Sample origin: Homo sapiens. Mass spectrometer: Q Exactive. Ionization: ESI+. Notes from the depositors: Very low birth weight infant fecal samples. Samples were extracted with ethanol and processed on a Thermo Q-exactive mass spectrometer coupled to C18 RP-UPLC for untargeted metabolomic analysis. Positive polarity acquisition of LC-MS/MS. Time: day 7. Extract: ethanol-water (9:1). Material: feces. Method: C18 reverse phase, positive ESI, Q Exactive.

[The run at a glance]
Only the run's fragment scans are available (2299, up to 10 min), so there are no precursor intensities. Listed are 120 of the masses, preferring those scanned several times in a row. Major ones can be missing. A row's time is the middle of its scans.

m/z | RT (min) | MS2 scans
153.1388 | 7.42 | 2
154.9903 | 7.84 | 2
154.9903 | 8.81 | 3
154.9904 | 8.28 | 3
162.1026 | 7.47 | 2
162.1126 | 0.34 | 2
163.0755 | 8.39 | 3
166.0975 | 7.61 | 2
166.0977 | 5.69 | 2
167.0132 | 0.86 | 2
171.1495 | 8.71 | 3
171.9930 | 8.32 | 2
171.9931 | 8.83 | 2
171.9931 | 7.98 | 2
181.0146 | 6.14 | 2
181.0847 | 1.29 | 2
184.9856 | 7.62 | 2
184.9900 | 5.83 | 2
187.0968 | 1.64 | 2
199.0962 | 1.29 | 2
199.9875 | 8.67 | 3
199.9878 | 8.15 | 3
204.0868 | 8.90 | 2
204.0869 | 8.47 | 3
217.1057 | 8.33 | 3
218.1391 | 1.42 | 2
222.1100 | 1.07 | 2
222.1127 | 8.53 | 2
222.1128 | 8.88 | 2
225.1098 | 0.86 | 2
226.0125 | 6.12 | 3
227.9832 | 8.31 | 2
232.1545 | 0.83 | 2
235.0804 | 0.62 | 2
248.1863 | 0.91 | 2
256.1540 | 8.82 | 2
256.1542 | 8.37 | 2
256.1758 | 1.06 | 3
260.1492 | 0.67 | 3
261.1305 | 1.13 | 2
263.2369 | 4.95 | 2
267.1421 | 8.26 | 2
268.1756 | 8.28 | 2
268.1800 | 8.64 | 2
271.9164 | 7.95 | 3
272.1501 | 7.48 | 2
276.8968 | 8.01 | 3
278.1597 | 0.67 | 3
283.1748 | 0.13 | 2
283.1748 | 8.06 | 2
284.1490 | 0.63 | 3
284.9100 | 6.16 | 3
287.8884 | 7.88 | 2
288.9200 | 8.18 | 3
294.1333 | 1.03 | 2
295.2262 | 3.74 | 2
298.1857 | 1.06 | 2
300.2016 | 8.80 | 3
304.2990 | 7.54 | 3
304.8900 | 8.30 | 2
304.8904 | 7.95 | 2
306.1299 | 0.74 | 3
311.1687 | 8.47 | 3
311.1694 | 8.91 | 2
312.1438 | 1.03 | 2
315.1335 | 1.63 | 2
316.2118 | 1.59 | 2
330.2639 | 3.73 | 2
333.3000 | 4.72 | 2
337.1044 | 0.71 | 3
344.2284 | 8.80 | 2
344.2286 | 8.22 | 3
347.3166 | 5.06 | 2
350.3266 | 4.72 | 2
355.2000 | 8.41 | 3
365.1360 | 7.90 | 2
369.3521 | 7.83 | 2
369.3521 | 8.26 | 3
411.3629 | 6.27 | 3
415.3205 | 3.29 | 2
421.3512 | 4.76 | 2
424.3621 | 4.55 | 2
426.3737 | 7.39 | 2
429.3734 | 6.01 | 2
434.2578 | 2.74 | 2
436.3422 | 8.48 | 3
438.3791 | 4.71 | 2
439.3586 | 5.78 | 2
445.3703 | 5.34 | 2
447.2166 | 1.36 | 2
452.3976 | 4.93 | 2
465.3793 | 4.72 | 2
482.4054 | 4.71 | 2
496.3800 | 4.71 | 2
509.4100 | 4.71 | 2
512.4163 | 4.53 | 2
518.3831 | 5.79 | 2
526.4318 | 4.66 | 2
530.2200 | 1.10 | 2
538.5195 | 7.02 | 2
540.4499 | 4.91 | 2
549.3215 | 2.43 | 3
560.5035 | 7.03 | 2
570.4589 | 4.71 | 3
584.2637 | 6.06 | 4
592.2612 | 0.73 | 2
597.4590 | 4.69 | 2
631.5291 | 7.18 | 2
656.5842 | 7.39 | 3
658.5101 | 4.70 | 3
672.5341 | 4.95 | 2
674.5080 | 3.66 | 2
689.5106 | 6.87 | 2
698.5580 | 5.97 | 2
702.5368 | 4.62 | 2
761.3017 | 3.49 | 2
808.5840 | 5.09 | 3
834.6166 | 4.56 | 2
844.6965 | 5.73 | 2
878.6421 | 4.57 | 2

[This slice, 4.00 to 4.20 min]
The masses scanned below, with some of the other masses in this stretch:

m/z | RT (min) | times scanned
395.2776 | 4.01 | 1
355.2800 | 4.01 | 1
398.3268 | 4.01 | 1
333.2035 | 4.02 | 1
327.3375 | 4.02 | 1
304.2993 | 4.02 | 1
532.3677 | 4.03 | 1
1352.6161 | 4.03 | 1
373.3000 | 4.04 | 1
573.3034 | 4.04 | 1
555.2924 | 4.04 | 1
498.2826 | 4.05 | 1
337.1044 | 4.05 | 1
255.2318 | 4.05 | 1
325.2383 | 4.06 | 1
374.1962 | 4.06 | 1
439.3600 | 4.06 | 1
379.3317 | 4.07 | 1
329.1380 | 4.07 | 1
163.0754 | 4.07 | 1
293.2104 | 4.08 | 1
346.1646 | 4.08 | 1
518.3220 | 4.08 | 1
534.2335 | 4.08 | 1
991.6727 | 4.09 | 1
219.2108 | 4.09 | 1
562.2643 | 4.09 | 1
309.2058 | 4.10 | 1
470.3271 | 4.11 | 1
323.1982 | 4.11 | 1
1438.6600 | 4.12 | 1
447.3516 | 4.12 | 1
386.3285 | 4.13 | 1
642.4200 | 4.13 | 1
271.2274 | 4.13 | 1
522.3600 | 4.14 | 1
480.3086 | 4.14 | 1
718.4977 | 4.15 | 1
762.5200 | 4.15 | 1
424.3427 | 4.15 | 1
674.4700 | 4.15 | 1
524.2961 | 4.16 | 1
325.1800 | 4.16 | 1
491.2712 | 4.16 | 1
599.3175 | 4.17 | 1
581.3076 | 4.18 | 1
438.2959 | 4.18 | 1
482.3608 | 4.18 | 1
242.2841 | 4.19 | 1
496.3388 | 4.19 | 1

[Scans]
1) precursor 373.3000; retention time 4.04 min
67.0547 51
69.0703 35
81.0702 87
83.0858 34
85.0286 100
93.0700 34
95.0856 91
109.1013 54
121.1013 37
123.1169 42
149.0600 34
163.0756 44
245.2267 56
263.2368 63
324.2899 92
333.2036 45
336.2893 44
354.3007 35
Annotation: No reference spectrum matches. Formula: undetermined. By mass alone: 123.1169 C9H15+, 121.1013 C9H13+, 109.1013 C8H13+, 95.0856 C7H11+, 93.0700 C7H9+, 85.0286 C4H5O2+, 83.0858 C6H11+, 81.0702 C6H9+, 69.0703 C5H9+, 67.0547 C5H7+.

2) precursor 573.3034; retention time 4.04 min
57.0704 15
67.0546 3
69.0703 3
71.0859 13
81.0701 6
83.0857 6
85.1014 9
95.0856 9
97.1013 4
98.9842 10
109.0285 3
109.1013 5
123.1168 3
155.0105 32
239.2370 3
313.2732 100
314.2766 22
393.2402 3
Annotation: Likely the lipid LPI 16:0 (C25H49O12P, [M+H]+). (p = 0.78).
Peak formulas, by exact mass:
  313.2732 = C19H37O3+
  155.0105 = C3H8O5P+
  109.1013 = C8H13+
  98.9842 = H4O4P+
  95.0856 = C7H11+
  85.1014 = C6H13+
  83.0857 = C6H11+
  81.0701 = C6H9+
  71.0859 = C5H11+
  57.0704 = C4H9+

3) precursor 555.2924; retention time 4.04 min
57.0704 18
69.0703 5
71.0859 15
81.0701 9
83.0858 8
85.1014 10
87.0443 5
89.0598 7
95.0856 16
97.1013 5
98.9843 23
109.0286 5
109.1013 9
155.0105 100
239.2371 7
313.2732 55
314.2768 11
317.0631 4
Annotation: Elutes with scan 2, and together they fit one molecule, C25H49O12P, as [M+H]+ there and [M+H-H2O]+ here. Likely the lipid LPI 16:0 (C25H49O12P, [M+H-H2O]+). (p = 0.82).
Peak formulas, by exact mass:
  317.0631 = C9H18O10P+
  313.2732 = C19H37O3+
  239.2371 = C16H31O+
  155.0105 = C3H8O5P+
  109.1013 = C8H13+
  109.0286 = C6H5O2+
  98.9843 = H4O4P+
  97.1013 = C7H13+
  95.0856 = C7H11+
  89.0598 = C4H9O2+
  87.0443 = C4H7O2+
  85.1014 = C6H13+
  83.0858 = C6H11+
  81.0701 = C6H9+
  71.0859 = C5H11+
  69.0703 = C5H9+
  57.0704 = C4H9+

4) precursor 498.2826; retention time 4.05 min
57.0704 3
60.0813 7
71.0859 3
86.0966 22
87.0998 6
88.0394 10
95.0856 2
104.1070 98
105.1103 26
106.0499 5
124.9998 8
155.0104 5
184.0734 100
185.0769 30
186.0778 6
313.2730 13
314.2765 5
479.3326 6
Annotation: Likely the lipid LPS 16:0 (C22H44NO9P, [M+H]+). (p = 0.70).
Peak formulas, by exact mass:
  313.2730 = C19H37O3+
  184.0734 = C5H15NO4P+
  155.0104 = C3H8O5P+
  124.9998 = C2H6O4P+
  106.0499 = C3H8NO3+
  104.1070 = C5H14NO+
  88.0394 = C3H6NO2+
  86.0966 = C5H12N+
  60.0813 = C3H10N+

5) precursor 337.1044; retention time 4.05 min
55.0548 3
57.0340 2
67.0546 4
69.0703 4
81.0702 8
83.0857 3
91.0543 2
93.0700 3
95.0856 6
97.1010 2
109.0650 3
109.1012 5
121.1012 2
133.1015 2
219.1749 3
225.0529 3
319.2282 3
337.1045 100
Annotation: Likely formula C18H18O5 ([M+Na]+, ion C18H18NaO5+). (p = 0.74).
Peak formulas, by exact mass:
  337.1045 = C18H18NaO5+ (precursor)
  225.0529 = C12H10NaO3+
  133.1015 = C10H13+
  121.1012 = C9H13+
  109.1012 = C8H13+
  109.0650 = C7H9O+
  97.1010 = C7H13+
  95.0856 = C7H11+
  93.0700 = C7H9+
  91.0543 = C7H7+
  83.0857 = C6H11+
  81.0702 = C6H9+
  69.0703 = C5H9+
  67.0546 = C5H7+
  57.0340 = C3H5O+
  55.0548 = C4H7+

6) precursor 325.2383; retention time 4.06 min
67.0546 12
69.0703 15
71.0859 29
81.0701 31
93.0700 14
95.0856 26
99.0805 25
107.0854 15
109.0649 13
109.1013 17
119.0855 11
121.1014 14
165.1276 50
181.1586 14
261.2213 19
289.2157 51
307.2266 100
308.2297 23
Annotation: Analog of FA 18:2;O; mass difference +27.9949, +CO. So [M+H]+ of C19H32O4. The formula is firmer than the structure.
Peak formulas, by exact mass:
  307.2266 = C19H31O3+ (loss of H2O)
  289.2157 = C19H29O2+ (loss of 2 H2O)
  261.2213 = C18H29O+ (loss of CH2O2 + H2O)
  181.1586 = C12H21O+
  165.1276 = C11H17O+
  121.1014 = C9H13+
  119.0855 = C9H11+
  109.1013 = C8H13+
  109.0649 = C7H9O+
  107.0854 = C8H11+
  99.0805 = C6H11O+
  95.0856 = C7H11+
  93.0700 = C7H9+
  81.0701 = C6H9+
  71.0859 = C5H11+
  69.0703 = C5H9+
  67.0546 = C5H7+

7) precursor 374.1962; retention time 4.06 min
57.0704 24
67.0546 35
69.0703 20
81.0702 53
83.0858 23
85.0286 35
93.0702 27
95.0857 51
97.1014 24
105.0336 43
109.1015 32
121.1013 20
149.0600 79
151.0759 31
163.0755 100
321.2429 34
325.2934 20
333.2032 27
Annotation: Likely formula C21H24O5 ([M+NH4]+, ion C21H28NO5+). (p = 0.89).
Peak formulas, by exact mass:
  163.0755 = C10H11O2+
  151.0759 = C9H11O2+
  149.0600 = C9H9O2+
  121.1013 = C9H13+
  109.1015 = C8H13+
  105.0336 = C7H5O+
  97.1014 = C7H13+
  95.0857 = C7H11+
  93.0702 = C7H9+
  85.0286 = C4H5O2+
  83.0858 = C6H11+
  81.0702 = C6H9+
  69.0703 = C5H9+
  67.0546 = C5H7+
  57.0704 = C4H9+

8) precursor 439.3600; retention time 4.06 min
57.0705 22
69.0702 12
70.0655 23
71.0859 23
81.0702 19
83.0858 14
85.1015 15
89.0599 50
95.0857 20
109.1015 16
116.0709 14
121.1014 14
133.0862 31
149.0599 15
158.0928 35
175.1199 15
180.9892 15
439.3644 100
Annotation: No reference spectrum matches. Formula: undetermined. By mass alone: 121.1014 C9H13+, 116.0709 C5H10NO2+, 109.1015 C8H13+, 95.0857 C7H11+, 89.0599 C4H9O2+, 85.1015 C6H13+, 83.0858 C6H11+, 81.0702 C6H9+, 71.0859 C5H11+, 70.0655 C4H8N+, 69.0702 C5H9+, 57.0705 C4H9+.

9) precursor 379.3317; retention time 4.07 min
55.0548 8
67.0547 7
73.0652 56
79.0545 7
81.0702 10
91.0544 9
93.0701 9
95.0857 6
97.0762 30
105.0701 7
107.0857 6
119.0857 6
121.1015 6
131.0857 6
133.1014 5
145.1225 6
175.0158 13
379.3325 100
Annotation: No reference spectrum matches. Candidate ion formulas, none certain: C23H43N2O2+, score 0.52. Top candidate: [M+H]+ of C23H42N2O2. Assuming C23H43N2O2+: fragment formulas: 145.1225 C8H17O2+, 133.1014 C10H13+, 131.0857 C10H11+, 121.1015 C9H13+, 119.0857 C9H11+, 107.0857 C8H11+, 105.0701 C8H9+, 97.0762 C5H9N2+, 95.0857 C7H11+, 93.0701 C7H9+, 91.0544 C7H7+, 81.0702 C6H9+, 79.0545 C6H7+, 73.0652 C4H9O+, 67.0547 C5H7+, 55.0548 C4H7+.

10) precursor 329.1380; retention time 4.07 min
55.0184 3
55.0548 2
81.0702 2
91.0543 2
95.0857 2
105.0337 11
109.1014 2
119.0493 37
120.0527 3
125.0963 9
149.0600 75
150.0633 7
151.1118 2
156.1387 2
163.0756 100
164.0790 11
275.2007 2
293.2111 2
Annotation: Tentatively 2-(2-benzoyloxyethoxy)ethyl 4-methylbenzoate, Cc1ccc(C(=O)OCCOCCOC(=O)c2ccccc2)cc1 (C19H20O5, [M+H]+). (p = 0.61).
Possible structures for C19H20O5 [M+H]+ (probability):
  2-(2-benzoyloxyethoxy)ethyl 4-methylbenzoate, Cc1ccc(C(=O)OCCOCCOC(=O)c2ccccc2)cc1 0.61
  something else 0.39
Peak formulas, by exact mass:
  163.0756 = C10H11O2+
  149.0600 = C9H9O2+
  125.0963 = C8H13O+
  119.0493 = C8H7O+
  105.0337 = C7H5O+

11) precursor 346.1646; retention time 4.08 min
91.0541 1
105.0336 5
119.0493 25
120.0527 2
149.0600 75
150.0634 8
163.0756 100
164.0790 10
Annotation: Appears at about the same time as scan 10, and together they fit one molecule, C19H20O5, as [M+H]+ there and [M+NH4]+ here. [M+NH4]+ of C19H20O5; a weak lead is 2-(2-benzoyloxyethoxy)ethyl 4-methylbenzoate, Cc1ccc(C(=O)OCCOCCOC(=O)c2ccccc2)cc1 or something close to it. (p = 0.51).
Possible structures for C19H20O5 [M+NH4]+ (probability):
  2-(2-benzoyloxyethoxy)ethyl 4-methylbenzoate, Cc1ccc(C(=O)OCCOCCOC(=O)c2ccccc2)cc1 0.39
  Cc1cccc(C(=O)OCCOCCOC(=O)c2ccccc2)c1 (in silico) 0.04
  something else 0.57
Peak formulas, by exact mass:
  163.0756 = C10H11O2+
  149.0600 = C9H9O2+
  119.0493 = C8H7O+
  105.0336 = C7H5O+

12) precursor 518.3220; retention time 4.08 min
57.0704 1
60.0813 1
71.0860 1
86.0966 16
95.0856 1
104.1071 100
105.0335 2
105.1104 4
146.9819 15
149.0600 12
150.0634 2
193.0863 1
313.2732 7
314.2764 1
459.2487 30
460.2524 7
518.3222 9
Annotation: LPC 16:0, C24H50NO7P, [M+Na]+ (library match). The spectrum gives chain length, not branching or attachment site.
Peak formulas, by exact mass:
  518.3222 = C24H50NNaO7P+ (precursor)
  459.2487 = C21H41NaO7P+ (loss of C3H9N)
  313.2732 = C19H37O3+
  146.9819 = C2H5NaO4P+
  104.1071 = C5H14NO+
  95.0856 = C7H11+
  86.0966 = C5H12N+
  71.0860 = C5H11+
  60.0813 = C3H10N+
  57.0704 = C4H9+

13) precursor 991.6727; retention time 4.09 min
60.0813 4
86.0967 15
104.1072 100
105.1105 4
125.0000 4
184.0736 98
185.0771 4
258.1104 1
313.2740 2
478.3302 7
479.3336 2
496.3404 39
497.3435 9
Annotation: Elutes with scan 12, and the two masses fit one molecule, C24H50NO7P, as [M+Na]+ there and [2M+H]+ here. So this ion is probably C48H101N2O14P2+.
Peak formulas, by exact mass:
  184.0736 = C5H15NO4P+
  125.0000 = C2H6O4P+
  104.1072 = C5H14NO+
  86.0967 = C5H12N+
  60.0813 = C3H10N+

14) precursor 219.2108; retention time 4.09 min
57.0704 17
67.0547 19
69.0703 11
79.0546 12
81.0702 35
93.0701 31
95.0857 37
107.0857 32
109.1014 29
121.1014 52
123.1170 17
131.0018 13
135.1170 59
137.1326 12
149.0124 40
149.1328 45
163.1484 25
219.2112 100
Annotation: Ion formula C16H27+; adduct and structure open. (p = 1.00).
Peak formulas, by exact mass:
  219.2112 = C16H27+ (precursor)
  163.1484 = C12H19+ (loss of C4H8)
  149.1328 = C11H17+ (loss of C5H10)
  137.1326 = C10H17+ (loss of C6H10)
  135.1170 = C10H15+ (loss of C6H12)
  123.1170 = C9H15+ (loss of C7H12)
  121.1014 = C9H13+ (loss of C7H14)
  109.1014 = C8H13+
  107.0857 = C8H11+
  95.0857 = C7H11+
  93.0701 = C7H9+
  81.0702 = C6H9+
  79.0546 = C6H7+
  69.0703 = C5H9+
  67.0547 = C5H7+
  57.0704 = C4H9+

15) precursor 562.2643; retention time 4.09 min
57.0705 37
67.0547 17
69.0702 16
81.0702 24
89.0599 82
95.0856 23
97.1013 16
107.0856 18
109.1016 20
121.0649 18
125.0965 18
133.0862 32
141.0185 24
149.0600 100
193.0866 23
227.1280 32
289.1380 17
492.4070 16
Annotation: Tentative composition C29H40NO10+. (p = 0.57).
Peak formulas, by exact mass:
  227.1280 = C12H19O4+
  193.0866 = C11H13O3+
  149.0600 = C9H9O2+
  141.0185 = C6H5O4+
  133.0862 = C6H13O3+
  125.0965 = C8H13O+
  121.0649 = C8H9O+
  109.1016 = C8H13+
  107.0856 = C8H11+
  97.1013 = C7H13+
  95.0856 = C7H11+
  89.0599 = C4H9O2+
  81.0702 = C6H9+
  69.0702 = C5H9+
  67.0547 = C5H7+
  57.0705 = C4H9+

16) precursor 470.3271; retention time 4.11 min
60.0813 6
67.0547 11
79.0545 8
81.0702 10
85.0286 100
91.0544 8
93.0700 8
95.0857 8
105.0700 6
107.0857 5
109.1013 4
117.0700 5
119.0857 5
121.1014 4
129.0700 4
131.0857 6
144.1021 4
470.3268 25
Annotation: Ion formula C29H44NO4+; adduct and structure open. (p = 0.99).
Peak formulas, by exact mass:
  470.3268 = C29H44NO4+ (precursor)
  131.0857 = C10H11+
  119.0857 = C9H11+
  117.0700 = C9H9+
  107.0857 = C8H11+
  105.0700 = C8H9+
  95.0857 = C7H11+
  93.0700 = C7H9+
  91.0544 = C7H7+
  85.0286 = C4H5O2+
  81.0702 = C6H9+
  79.0545 = C6H7+
  67.0547 = C5H7+
  60.0813 = C3H10N+

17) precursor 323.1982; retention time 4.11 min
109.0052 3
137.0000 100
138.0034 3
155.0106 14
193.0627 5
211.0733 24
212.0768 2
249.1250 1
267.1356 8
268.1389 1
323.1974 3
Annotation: Likely butyl 3-dibutoxyphosphorylpropanoate, CCCCOC(=O)CCP(=O)(OCCCC)OCCCC (C15H31O5P, [M+H]+). (p = 0.73).
Possible structures for C15H31O5P [M+H]+ (probability):
  butyl 3-dibutoxyphosphorylpropanoate, CCCCOC(=O)CCP(=O)(OCCCC)OCCCC 0.73
  something else 0.27
Peak formulas, by exact mass:
  323.1974 = C15H32O5P+ (precursor)
  267.1356 = C11H24O5P+ (loss of C4H8)
  211.0733 = C7H16O5P+
  193.0627 = C7H14O4P+
  155.0106 = C3H8O5P+
  137.0000 = C3H6O4P+

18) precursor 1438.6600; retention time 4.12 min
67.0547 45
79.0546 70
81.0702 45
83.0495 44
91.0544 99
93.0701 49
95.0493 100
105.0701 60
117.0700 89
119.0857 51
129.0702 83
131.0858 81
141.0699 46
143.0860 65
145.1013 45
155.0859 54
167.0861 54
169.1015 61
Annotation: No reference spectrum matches. Formula: undetermined. By mass alone: 169.1015 C13H13+, 155.0859 C12H11+, 145.1013 C11H13+, 143.0860 C11H11+, 141.0699 C11H9+, 131.0858 C10H11+, 129.0702 C10H9+, 119.0857 C9H11+, 117.0700 C9H9+, 105.0701 C8H9+, 93.0701 C7H9+, 91.0544 C7H7+, 83.0495 C5H7O+, 81.0702 C6H9+, 79.0546 C6H7+, 67.0547 C5H7+.

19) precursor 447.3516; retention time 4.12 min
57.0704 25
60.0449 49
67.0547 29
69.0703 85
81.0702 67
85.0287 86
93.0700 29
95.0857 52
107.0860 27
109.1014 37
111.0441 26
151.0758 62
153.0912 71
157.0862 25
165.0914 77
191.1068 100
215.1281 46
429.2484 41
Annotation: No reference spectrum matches. Formula: undetermined. By mass alone: 109.1014 C8H13+, 107.0860 C8H11+, 95.0857 C7H11+, 93.0700 C7H9+, 85.0287 C4H5O2+, 81.0702 C6H9+, 69.0703 C5H9+, 67.0547 C5H7+, 60.0449 C2H6NO+, 57.0704 C4H9+.

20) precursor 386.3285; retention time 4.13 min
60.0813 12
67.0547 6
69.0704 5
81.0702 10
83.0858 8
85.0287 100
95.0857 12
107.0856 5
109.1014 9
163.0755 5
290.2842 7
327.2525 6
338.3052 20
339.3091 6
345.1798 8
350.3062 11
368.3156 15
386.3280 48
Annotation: CAR 15:0, C22H43NO4, [M+H]+; acylcarnitine by its class-specific fragments.
Peak formulas, by exact mass:
  386.3280 = C22H44NO4+ (precursor)
  368.3156 = C22H42NO3+ (loss of H2O)
  350.3062 = C22H40NO2+ (loss of 2 H2O)
  338.3052 = C21H40NO2+ (loss of CH4O2)
  327.2525 = C19H35O4+ (loss of C3H9N)
  290.2842 = C20H36N+
  163.0755 = C10H11O2+
  109.1014 = C8H13+
  107.0856 = C8H11+
  95.0857 = C7H11+
  85.0287 = C4H5O2+
  83.0858 = C6H11+
  81.0702 = C6H9+
  69.0704 = C5H9+
  67.0547 = C5H7+
  60.0813 = C3H10N+

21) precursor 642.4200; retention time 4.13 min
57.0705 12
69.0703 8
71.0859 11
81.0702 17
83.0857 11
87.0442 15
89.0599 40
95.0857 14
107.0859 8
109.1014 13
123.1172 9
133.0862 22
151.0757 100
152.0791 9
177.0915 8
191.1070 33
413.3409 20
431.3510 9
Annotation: Likely formula C34H56O10 ([M+NH4]+, ion C34H60NO10+). (p = 0.96).
Peak formulas, by exact mass:
  431.3510 = C28H47O3+
  413.3409 = C28H45O2+
  191.1070 = C12H15O2+
  177.0915 = C11H13O2+
  151.0757 = C9H11O2+
  123.1172 = C9H15+
  109.1014 = C8H13+
  107.0859 = C8H11+
  95.0857 = C7H11+
  87.0442 = C4H7O2+
  83.0857 = C6H11+
  81.0702 = C6H9+
  71.0859 = C5H11+
  69.0703 = C5H9+
  57.0705 = C4H9+

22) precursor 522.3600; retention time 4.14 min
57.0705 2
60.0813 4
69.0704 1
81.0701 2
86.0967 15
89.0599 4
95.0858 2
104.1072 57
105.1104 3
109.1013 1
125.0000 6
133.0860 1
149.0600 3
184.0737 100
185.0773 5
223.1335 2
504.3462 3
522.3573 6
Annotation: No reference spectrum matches. Candidate ion formulas, none certain: C33H48NO4+, score 0.63. Assuming C33H48NO4+: fragments: 104.1072 C5H14NO+, 86.0967 C5H12N+.

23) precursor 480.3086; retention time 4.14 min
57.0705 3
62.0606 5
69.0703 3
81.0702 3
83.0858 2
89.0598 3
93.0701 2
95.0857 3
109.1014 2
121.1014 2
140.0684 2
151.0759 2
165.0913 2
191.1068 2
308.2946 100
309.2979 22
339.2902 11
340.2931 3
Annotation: Lipid LPE 18:1 (C23H46NO7P, [M+H]+); chains and positions are not fixed. (p = 0.90).
Peak formulas, by exact mass:
  339.2902 = C21H39O3+
  308.2946 = C20H38NO+
  62.0606 = C2H8NO+

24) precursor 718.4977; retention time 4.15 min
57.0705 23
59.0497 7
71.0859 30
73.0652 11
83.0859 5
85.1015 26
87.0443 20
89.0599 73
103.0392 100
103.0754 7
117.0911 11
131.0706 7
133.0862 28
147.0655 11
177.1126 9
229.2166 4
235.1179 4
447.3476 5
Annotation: [M+NH4]+ of C34H68O14; probably CCCCCCCCCCOCCOCCOCCOCCOCCOCCOCCOCCOCCOCCOCCOCC(=O)O or a near isomer. (p = 0.71).
Peak formulas, by exact mass:
  235.1179 = C10H19O6+
  229.2166 = C14H29O2+
  177.1126 = C8H17O4+
  147.0655 = C6H11O4+
  133.0862 = C6H13O3+
  131.0706 = C6H11O3+
  117.0911 = C6H13O2+
  103.0754 = C5H11O2+
  103.0392 = C4H7O3+
  89.0599 = C4H9O2+
  87.0443 = C4H7O2+
  85.1015 = C6H13+
  83.0859 = C6H11+
  73.0652 = C4H9O+
  71.0859 = C5H11+
  59.0497 = C3H7O+
  57.0705 = C4H9+

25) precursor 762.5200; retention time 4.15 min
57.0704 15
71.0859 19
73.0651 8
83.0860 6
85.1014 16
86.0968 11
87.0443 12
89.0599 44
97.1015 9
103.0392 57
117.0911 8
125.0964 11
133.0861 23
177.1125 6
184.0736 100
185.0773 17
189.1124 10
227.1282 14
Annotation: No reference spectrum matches. Formula: undetermined. By mass alone: 103.0392 C4H7O3+, 97.1015 C7H13+, 89.0599 C4H9O2+, 87.0443 C4H7O2+, 86.0968 C5H12N+, 85.1014 C6H13+, 83.0860 C6H11+, 73.0651 C4H9O+, 71.0859 C5H11+, 57.0704 C4H9+.

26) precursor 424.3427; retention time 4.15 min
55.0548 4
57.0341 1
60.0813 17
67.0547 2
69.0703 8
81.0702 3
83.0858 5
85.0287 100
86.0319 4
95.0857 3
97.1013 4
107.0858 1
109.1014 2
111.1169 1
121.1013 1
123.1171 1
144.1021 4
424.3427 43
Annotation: Ion formula C25H46NO4+; adduct and structure open. (p = 1.00). Class: Fatty Acyls.
Peak formulas, by exact mass:
  424.3427 = C25H46NO4+ (precursor)
  85.0287 = C4H5O2+
  83.0858 = C6H11+
  69.0703 = C5H9+
  60.0813 = C3H10N+

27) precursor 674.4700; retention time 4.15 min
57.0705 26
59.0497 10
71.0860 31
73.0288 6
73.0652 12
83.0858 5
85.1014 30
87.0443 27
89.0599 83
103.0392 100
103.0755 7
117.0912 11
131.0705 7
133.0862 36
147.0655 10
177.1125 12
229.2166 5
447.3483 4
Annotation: [M+NH4]+ of C32H64O13; a weak lead is CCCCCCCCCCOCCOCCOCCOCCOCCOCCOCCOCCOCCOCCOCC(=O)O or something close to it. (p = 0.64).
Peak formulas, by exact mass:
  229.2166 = C14H29O2+
  177.1125 = C8H17O4+
  147.0655 = C6H11O4+
  133.0862 = C6H13O3+
  131.0705 = C6H11O3+
  117.0912 = C6H13O2+
  103.0755 = C5H11O2+
  103.0392 = C4H7O3+
  89.0599 = C4H9O2+
  87.0443 = C4H7O2+
  85.1014 = C6H13+
  83.0858 = C6H11+
  73.0652 = C4H9O+
  73.0288 = C3H5O2+
  71.0860 = C5H11+
  59.0497 = C3H7O+
  57.0705 = C4H9+

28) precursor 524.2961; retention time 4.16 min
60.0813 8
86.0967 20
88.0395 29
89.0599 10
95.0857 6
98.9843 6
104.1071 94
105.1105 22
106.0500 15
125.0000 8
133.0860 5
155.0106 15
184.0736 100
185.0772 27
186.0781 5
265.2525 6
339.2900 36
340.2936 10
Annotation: Tentative composition C24H47NO9P+. A better scan would help confirm this. (p = 0.73).
Peak formulas, by exact mass:
  339.2900 = C21H39O3+
  265.2525 = C18H33O+
  184.0736 = C5H15NO4P+
  155.0106 = C3H8O5P+
  133.0860 = C6H13O3+
  125.0000 = C2H6O4P+
  106.0500 = C3H8NO3+
  104.1071 = C5H14NO+
  98.9843 = H4O4P+
  95.0857 = C7H11+
  89.0599 = C4H9O2+
  88.0395 = C3H6NO2+
  86.0967 = C5H12N+
  60.0813 = C3H10N+

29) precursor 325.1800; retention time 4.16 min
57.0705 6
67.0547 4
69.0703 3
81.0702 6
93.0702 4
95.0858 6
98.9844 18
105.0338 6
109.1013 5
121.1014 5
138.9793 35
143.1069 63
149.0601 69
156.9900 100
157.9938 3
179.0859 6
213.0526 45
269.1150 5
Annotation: Likely formula C14H29O6P ([M+H]+, ion C14H30O6P+). (p = 0.86).
Peak formulas, by exact mass:
  269.1150 = C10H22O6P+ (loss of C4H8)
  213.0526 = C6H14O6P+
  156.9900 = C2H6O6P+
  149.0601 = C9H9O2+
  143.1069 = C8H15O2+
  138.9793 = C2H4O5P+
  121.1014 = C9H13+
  109.1013 = C8H13+
  105.0338 = C7H5O+
  98.9844 = H4O4P+
  95.0858 = C7H11+
  81.0702 = C6H9+
  67.0547 = C5H7+
  57.0705 = C4H9+

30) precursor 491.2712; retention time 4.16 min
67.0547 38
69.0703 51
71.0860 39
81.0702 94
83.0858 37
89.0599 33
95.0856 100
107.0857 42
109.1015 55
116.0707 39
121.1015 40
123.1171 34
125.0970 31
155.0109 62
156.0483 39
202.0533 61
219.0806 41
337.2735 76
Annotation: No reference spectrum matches. Formula: undetermined. By mass alone: 125.0970 C8H13O+, 123.1171 C9H15+, 121.1015 C9H13+, 116.0707 C5H10NO2+, 109.1015 C8H13+, 107.0857 C8H11+, 95.0856 C7H11+, 89.0599 C4H9O2+, 83.0858 C6H11+, 81.0702 C6H9+, 71.0860 C5H11+, 69.0703 C5H9+, 67.0547 C5H7+.

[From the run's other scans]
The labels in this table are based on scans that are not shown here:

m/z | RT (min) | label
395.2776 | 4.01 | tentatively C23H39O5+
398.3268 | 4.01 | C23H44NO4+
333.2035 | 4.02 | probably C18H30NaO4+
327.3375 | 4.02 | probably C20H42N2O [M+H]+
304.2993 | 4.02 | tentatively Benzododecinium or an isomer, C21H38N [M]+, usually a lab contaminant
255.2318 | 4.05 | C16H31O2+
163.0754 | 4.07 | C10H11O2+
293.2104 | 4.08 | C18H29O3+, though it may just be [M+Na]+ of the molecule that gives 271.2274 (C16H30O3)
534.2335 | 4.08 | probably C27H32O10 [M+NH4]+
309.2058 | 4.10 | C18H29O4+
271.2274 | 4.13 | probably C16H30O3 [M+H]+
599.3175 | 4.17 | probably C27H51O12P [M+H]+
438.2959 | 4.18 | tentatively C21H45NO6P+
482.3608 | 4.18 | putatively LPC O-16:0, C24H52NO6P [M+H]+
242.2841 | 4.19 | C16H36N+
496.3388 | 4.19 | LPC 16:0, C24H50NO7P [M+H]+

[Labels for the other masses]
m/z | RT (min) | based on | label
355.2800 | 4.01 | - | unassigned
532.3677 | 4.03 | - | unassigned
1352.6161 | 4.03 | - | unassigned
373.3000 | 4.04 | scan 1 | unassigned
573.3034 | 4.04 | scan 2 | likely LPI 16:0, C25H49O12P [M+H]+
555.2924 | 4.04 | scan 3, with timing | probably [M+H-H2O]+ of the molecule that gives 573.3034 (likely LPI 16:0)
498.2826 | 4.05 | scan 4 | likely LPS 16:0, C22H44NO9P [M+H]+
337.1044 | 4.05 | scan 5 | probably C18H18O5 [M+Na]+
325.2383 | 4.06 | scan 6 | probably C19H32O4 [M+H]+
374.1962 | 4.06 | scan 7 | probably C21H24O5 [M+NH4]+
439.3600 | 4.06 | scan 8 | unassigned
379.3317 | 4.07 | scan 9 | unassigned
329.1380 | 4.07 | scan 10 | tentatively 2-(2-benzoyloxyethoxy)ethyl 4-methylbenzoate, C19H20O5 [M+H]+, usually a lab contaminant
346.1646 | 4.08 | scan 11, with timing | probably [M+NH4]+ of the molecule that gives 329.1380 (tentatively 2-(2-benzoyloxyethoxy)ethyl 4-methylbenzoate), usually a lab contaminant
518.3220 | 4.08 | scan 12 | putatively LPC 16:0, C24H50NO7P [M+Na]+
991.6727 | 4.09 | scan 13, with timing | probably [2M+H]+ of the molecule that gives 518.3220 (putatively LPC 16:0)
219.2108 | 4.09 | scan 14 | C16H27+
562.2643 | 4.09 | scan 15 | tentatively C29H40NO10+
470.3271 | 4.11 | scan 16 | C29H44NO4+
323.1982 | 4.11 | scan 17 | likely butyl 3-dibutoxyphosphorylpropanoate, C15H31O5P [M+H]+, usually a lab contaminant
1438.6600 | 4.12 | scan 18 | unassigned
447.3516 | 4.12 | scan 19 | unassigned
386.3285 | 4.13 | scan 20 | CAR 15:0, C22H43NO4 [M+H]+
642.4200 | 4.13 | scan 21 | probably C34H56O10 [M+NH4]+
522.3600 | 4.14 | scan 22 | unassigned
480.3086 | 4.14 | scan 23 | LPE 18:1, C23H46NO7P [M+H]+
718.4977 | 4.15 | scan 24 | likely CCCCCCCCCCOCCOCCOCCOCCOCCOCCOCCOCCOCCOCCOCCOCC(=O)O or an isomer, C34H68O14 [M+NH4]+, usually a lab contaminant
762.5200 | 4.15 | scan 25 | unassigned
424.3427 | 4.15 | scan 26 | C25H46NO4+
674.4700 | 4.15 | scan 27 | tentatively CCCCCCCCCCOCCOCCOCCOCCOCCOCCOCCOCCOCCOCCOCC(=O)O or an isomer, C32H64O13 [M+NH4]+, usually a lab contaminant
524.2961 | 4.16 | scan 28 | tentatively C24H47NO9P+
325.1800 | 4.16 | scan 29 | probably C14H29O6P [M+H]+
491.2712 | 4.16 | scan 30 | unassigned
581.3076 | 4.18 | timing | probably [M+H-H2O]+ of the molecule that gives 599.3175 (C27H51O12P)

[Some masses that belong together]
- At 4.04 min, 2 masses probably come from one molecule, likely LPI 16:0 (C25H49O12P): 573.3034 [M+H]+ and 555.2924 [M+H-H2O]+.
- At 4.07 min, 2 masses probably come from one molecule, tentatively 2-(2-benzoyloxyethoxy)ethyl 4-methylbenzoate (C19H20O5), usually a lab contaminant: 329.1380 [M+H]+ and 346.1646 [M+NH4]+.
- At 4.08 min, 2 masses probably come from one molecule, putatively LPC 16:0 (C24H50NO7P): 518.3220 [M+Na]+ and 991.6727 [2M+H]+.
- At 4.17 min, 2 masses probably come from one molecule, C27H51O12P: 599.3175 [M+H]+ and 581.3076 [M+H-H2O]+.